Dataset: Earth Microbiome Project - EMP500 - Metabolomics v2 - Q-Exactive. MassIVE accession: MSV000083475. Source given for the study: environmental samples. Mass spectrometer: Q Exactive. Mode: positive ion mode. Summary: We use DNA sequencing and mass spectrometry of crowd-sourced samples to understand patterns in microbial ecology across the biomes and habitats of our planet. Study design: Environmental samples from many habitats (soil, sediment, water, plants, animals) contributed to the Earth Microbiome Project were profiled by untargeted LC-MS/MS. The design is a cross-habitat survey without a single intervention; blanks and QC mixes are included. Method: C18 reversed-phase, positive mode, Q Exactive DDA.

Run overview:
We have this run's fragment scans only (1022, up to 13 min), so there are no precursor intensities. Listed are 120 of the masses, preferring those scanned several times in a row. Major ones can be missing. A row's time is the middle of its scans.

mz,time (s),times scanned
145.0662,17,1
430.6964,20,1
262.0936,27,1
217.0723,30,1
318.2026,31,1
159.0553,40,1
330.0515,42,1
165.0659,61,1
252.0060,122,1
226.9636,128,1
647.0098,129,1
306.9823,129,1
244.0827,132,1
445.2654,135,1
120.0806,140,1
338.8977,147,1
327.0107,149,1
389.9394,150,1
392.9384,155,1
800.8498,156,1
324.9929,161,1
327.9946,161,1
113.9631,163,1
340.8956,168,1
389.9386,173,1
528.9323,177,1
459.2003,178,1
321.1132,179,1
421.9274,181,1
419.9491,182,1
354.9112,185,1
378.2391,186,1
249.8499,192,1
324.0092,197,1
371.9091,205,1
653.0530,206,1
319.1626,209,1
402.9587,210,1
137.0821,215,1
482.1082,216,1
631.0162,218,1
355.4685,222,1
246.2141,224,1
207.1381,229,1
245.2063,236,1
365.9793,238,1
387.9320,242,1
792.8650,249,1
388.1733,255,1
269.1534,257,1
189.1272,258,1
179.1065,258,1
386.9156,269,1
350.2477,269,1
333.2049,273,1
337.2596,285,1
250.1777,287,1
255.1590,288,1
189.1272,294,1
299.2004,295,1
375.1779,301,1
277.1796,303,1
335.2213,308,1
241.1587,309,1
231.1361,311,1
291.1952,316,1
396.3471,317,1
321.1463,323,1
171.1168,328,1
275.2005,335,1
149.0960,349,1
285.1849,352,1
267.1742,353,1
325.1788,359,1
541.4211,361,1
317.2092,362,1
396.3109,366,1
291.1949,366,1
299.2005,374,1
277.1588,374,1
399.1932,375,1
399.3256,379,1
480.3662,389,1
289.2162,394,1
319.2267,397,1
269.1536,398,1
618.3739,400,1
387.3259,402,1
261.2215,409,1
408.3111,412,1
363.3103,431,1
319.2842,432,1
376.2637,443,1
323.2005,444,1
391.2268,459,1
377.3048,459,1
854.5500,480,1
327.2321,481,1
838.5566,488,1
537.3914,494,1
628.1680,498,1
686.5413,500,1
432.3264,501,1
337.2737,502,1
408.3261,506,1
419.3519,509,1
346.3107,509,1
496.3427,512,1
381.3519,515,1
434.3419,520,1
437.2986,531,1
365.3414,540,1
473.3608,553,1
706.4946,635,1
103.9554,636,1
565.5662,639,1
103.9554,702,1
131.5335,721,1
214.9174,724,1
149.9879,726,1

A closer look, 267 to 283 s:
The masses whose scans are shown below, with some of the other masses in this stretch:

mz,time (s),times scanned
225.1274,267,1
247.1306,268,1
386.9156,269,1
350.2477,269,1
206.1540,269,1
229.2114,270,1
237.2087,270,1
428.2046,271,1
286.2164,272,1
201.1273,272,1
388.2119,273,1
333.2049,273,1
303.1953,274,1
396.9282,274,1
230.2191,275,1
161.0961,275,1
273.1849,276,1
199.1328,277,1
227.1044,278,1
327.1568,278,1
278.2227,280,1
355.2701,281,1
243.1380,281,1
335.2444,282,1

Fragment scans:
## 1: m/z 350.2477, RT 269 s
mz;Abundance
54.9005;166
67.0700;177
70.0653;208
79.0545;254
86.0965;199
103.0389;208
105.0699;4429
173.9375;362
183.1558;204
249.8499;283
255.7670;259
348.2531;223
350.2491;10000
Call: Ion formula C24H32NO+; adduct and structure open. Likely class: Benzene and substituted derivatives.
Fragment ions:
- 70.0653 C4H8N+
- 79.0545 C6H7+
- 86.0965 C5H12N+
- 105.0699 C8H9+
- 350.2491 precursor

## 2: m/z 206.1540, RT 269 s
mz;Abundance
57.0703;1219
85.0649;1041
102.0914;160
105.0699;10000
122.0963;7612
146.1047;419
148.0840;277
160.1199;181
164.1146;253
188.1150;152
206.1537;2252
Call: Likely formula C13H19NO ([M+H]+, ion C13H20NO+). Likely class: Fatty Acyls.
Structure candidates for C13H19NO [M+H]+, most likely first:
- N-(2-phenylethyl)pentanamide, CCCCC(=O)NCCc1ccccc1 19%
- 3-methyl-n-(2-phenylethyl)butanamide, CC(C)CC(=O)NCCc1ccccc1 19%
- 2-Methylbutyric acid 2-phenylethylamide, CCC(C)C(=O)NCCc1ccccc1 3%
- something else 59%
Fragment ions:
- 57.0703 C4H9+ (loss of C9H11NO)
- 85.0649 C5H9O+ (loss of C8H11N)
- 105.0699 C8H9+ (loss of C5H11NO)
- 122.0963 C8H12N+ (loss of C5H8O)
- 206.1537 precursor

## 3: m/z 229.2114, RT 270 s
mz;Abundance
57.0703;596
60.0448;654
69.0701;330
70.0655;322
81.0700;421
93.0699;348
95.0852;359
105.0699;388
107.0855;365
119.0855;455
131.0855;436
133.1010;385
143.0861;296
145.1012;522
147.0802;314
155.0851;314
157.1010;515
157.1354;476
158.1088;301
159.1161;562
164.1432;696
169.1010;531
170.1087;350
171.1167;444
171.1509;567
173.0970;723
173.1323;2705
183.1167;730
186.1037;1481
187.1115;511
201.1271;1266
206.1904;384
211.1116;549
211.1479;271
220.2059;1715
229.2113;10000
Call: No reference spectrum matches. Formula: undetermined.

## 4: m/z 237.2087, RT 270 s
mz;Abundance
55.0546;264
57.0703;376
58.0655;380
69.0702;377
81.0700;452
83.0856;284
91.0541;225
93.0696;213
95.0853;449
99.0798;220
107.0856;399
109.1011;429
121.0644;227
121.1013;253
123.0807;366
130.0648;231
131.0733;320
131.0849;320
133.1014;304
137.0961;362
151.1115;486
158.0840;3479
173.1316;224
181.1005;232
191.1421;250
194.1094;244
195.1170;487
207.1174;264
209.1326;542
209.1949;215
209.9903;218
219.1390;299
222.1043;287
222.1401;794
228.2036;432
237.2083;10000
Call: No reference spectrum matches. Formula: undetermined. Small ions: 58.0655 C3H8N+.

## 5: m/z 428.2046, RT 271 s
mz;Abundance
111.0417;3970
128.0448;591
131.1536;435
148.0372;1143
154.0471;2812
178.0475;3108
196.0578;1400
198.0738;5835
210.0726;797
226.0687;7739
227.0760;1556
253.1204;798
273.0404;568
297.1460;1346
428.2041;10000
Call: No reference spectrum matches. Ranked ion formulas (unconfirmed): C22H31NNaO6+ 0.25.

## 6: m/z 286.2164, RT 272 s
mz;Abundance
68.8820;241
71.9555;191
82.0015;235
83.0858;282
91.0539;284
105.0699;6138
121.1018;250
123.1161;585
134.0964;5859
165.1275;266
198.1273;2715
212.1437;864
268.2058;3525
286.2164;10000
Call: Likely formula C19H27NO ([M+H]+, ion C19H28NO+).
Structure candidates for C19H27NO [M+H]+, most likely first:
- CC1=CCC2CC1C(c1ccc(N(C)C)cc1)OC2(C)C 42%
- CC12CCC(C(CNCCc3ccccc3)C1=O)C2(C)C (in silico) 4%
- something else 54%
Fragment ions:
- 83.0858 C6H11+
- 91.0539 C7H7+ (loss of C12H21NO)
- 105.0699 C8H9+ (loss of C11H19NO)
- 121.1018 C9H13+ (loss of C10H15NO)
- 123.1161 C9H15+ (loss of C10H13NO)
- 134.0964 C9H12N+ (loss of C10H16O)
- 165.1275 C11H17O+ (loss of C8H11N)
- 198.1273 C14H16N+ (loss of C5H12O)
- 212.1437 C15H18N+ (loss of C4H10O)
- 268.2058 C19H26N+ (loss of H2O)
- 286.2164 precursor

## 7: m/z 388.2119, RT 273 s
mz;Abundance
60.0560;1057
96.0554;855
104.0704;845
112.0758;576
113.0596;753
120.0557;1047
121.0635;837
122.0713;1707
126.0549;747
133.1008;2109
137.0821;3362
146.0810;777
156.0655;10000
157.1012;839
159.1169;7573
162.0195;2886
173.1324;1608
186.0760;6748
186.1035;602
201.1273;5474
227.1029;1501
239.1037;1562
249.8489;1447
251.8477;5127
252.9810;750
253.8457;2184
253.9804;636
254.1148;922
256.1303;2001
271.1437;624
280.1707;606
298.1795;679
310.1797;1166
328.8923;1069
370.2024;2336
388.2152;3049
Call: Tentative composition C22H30NO5+.
Fragment ions:
- 104.0704 C4H10NO2+
- 112.0758 C6H10NO+
- 113.0596 C6H9O2+
- 126.0549 C6H8NO2+
- 133.1008 C10H13+
- 146.0810 C6H12NO3+
- 156.0655 C7H10NO3+
- 157.1012 C12H13+
- 159.1169 C12H15+
- 173.1324 C13H17+
- 186.0760 C8H12NO4+
- 201.1273 C14H17O+ (loss of C8H13NO4)
- 256.1303 C13H20O5+•
- 280.1707 C19H22NO+ (loss of C3H8O4)
- 298.1795 C19H24NO2+ (loss of C3H6O3)
- 310.1797 C20H24NO2+ (loss of C2H6O3)
- 370.2024 C22H28NO4+ (loss of H2O)
- 388.2152 precursor

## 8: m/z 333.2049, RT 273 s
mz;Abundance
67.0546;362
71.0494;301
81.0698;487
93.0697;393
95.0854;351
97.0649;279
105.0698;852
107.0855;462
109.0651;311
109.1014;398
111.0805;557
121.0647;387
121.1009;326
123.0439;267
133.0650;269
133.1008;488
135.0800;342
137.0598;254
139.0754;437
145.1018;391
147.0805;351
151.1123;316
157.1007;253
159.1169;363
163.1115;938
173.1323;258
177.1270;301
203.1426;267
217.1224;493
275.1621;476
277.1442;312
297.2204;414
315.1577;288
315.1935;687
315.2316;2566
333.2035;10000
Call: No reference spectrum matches. Formula: undetermined. Precursor loses H2O to 315.1935. Small ions: 173.1323 C13H17+, 163.1115 C11H15O+, 159.1169 C12H15+, 151.1123 C10H15O+, 139.0754 C8H11O2+, 137.0598 C8H9O2+, 135.0800 C9H11O+, 133.1008 C10H13+, 123.0439 C7H7O2+, 121.1009 C9H13+, 121.0647 C8H9O+, 111.0805 C7H11O+, 109.1014 C8H13+, 109.0651 C7H9O+, 107.0855 C8H11+, 105.0698 C8H9+, 97.0649 C6H9O+, 95.0854 C7H11+, 93.0697 C7H9+, 81.0698 C6H9+, 71.0494 C4H7O+, 67.0546 C5H7+.

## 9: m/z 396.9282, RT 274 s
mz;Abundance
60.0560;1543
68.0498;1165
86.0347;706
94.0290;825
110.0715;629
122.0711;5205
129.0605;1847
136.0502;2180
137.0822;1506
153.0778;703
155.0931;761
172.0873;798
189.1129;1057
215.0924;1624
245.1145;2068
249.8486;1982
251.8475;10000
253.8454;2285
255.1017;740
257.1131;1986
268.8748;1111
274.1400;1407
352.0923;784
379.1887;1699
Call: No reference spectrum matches. Formula: undetermined. Small ions: 172.0873 C10H10N3+, 155.0931 C6H11N4O+, 137.0822 C6H9N4+, 136.0502 C6H6N3O+, 122.0711 C6H8N3+, 110.0715 C5H8N3+, 94.0290 C5H4NO+, 68.0498 C4H6N+.

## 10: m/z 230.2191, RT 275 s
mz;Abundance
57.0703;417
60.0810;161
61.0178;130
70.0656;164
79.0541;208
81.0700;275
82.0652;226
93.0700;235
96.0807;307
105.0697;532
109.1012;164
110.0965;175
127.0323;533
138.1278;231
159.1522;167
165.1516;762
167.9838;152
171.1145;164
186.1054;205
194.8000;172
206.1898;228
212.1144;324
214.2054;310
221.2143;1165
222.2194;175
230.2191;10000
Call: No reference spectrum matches. Formula: undetermined.

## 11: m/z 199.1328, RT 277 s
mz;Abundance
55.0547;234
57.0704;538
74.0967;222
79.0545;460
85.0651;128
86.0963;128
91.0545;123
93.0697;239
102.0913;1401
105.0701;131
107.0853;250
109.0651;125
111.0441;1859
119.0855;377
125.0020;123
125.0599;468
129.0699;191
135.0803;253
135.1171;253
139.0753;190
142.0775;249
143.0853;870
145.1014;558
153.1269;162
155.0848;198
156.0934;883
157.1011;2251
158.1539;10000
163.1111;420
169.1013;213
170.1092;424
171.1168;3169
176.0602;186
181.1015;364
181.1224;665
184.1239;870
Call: Ion formula C11H19O3+; adduct and structure open. This scan alone may not settle the call. Much of the strong signal is not assigned to this ion.

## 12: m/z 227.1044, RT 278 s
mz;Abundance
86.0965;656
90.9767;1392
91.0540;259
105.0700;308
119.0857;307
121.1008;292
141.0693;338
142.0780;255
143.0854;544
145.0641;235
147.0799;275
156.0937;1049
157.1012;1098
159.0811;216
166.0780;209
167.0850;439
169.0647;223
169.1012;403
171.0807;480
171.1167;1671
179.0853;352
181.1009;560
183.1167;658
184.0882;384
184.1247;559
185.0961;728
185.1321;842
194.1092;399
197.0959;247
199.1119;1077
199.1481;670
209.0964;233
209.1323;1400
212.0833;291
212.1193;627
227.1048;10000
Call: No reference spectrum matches. Formula: undetermined. Small ions: 171.1167 C13H15+, 157.1012 C12H13+, 143.0854 C11H11+, 121.1008 C9H13+, 119.0857 C9H11+, 105.0700 C8H9+, 91.0540 C7H7+, 86.0965 C5H12N+. Possible markers: 91.0540 (benzyl or tropylium), 86.0965 (leucine or isoleucine immonium).

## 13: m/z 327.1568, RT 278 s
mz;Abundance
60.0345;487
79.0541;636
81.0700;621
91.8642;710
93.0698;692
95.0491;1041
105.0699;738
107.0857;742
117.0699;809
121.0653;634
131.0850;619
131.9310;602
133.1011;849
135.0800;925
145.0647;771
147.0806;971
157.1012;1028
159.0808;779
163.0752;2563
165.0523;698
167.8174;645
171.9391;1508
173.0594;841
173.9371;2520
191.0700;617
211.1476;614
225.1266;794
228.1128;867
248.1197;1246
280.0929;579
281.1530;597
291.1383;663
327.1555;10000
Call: Tentative composition C18H24NaO4+.
Fragment ions:
- 79.0541 C6H7+
- 81.0700 C6H9+
- 93.0698 C7H9+
- 95.0491 C6H7O+
- 105.0699 C8H9+
- 107.0857 C8H11+
- 117.0699 C9H9+
- 121.0653 C8H9O+
- 131.0850 C10H11+ (loss of C8H13NaO4)
- 133.1011 C10H13+ (loss of C8H11NaO4)
- 135.0800 C9H11O+ (loss of C9H13NaO3)
- 145.0647 C10H9O+ (loss of C8H15NaO3)
- 147.0806 C10H11O+ (loss of C8H13NaO3)
- 157.1012 C12H13+ (loss of C6H11NaO4)
- 159.0808 C11H11O+ (loss of C7H13NaO3)
- 163.0752 C10H11O2+ (loss of C8H13NaO2)
- 165.0523 C7H10NaO3+ (loss of C11H14O)
- 173.0594 C11H9O2+ (loss of C7H15NaO2)
- 191.0700 C11H11O3+ (loss of C7H13NaO)
- 211.1476 C16H19+ (loss of C2H5NaO4)
- 225.1266 C16H17O+
- 228.1128 C13H17NaO2+•
- 327.1555 precursor

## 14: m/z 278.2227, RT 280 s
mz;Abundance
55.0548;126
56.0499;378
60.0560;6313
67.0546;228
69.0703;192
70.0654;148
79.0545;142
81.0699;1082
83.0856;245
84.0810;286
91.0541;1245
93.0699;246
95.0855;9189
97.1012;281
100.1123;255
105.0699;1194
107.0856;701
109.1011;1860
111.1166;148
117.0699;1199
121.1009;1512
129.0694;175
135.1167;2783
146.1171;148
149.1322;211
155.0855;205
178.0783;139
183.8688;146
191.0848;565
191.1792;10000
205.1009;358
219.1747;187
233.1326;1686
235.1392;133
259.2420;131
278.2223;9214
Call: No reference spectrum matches. Ranked ion formulas (unconfirmed): C16H28N3O+ 0.51. Top candidate: [M+H]+ of C16H27N3O. If C16H28N3O+: peaks explained: 191.1792 C14H23+, 135.1167 C10H15+, 121.1009 C9H13+, 117.0699 C9H9+, 109.1011 C8H13+, 107.0856 C8H11+, 105.0699 C8H9+, 95.0855 C7H11+, 91.0541 C7H7+, 81.0699 C6H9+.

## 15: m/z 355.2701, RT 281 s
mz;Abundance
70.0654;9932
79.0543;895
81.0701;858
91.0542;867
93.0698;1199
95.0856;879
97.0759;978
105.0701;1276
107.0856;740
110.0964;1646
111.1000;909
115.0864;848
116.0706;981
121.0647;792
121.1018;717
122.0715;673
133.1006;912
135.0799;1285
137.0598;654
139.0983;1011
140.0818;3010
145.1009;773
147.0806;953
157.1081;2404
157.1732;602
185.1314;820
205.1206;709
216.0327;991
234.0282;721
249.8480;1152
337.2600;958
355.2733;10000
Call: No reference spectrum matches. Ranked ion formulas (unconfirmed): C18H35N4O3+ 0.74. Top candidate: [M+H]+ of C18H34N4O3. If C18H35N4O3+: assigned ions: 337.2600 C18H33N4O2+, 157.1081 C6H13N4O+, 147.0806 C10H11O+, 145.1009 C11H13+, 140.0818 C6H10N3O+, 139.0983 C6H11N4+, 137.0598 C8H9O2+, 135.0799 C9H11O+, 133.1006 C10H13+, 122.0715 C6H8N3+, 121.1018 C9H13+, 121.0647 C8H9O+, 116.0706 C5H10NO2+, 115.0864 C5H11N2O+, 110.0964 C7H12N+, 107.0856 C8H11+, 105.0701 C8H9+, 97.0759 C5H9N2+, 95.0856 C7H11+, 93.0698 C7H9+, 91.0542 C7H7+, 81.0701 C6H9+, 79.0543 C6H7+, 70.0654 C4H8N+.

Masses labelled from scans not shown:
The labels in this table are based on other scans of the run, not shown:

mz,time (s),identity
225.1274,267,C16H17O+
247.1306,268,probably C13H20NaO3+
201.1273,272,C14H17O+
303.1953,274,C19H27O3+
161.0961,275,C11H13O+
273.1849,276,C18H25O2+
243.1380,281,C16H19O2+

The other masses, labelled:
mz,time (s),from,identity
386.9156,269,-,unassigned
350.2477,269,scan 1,C24H32NO+
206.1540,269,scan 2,probably C13H19NO [M+H]+
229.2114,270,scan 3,unassigned
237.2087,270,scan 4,unassigned
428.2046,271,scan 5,unassigned
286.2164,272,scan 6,probably C19H27NO [M+H]+
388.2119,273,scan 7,tentatively C22H30NO5+
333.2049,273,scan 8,unassigned
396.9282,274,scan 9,unassigned
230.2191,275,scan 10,unassigned
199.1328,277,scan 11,probably C11H19O3+ (the spectrum may be mixed)
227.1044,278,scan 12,unassigned
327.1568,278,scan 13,tentatively C18H24NaO4+
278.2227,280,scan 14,unassigned
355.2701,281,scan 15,unassigned
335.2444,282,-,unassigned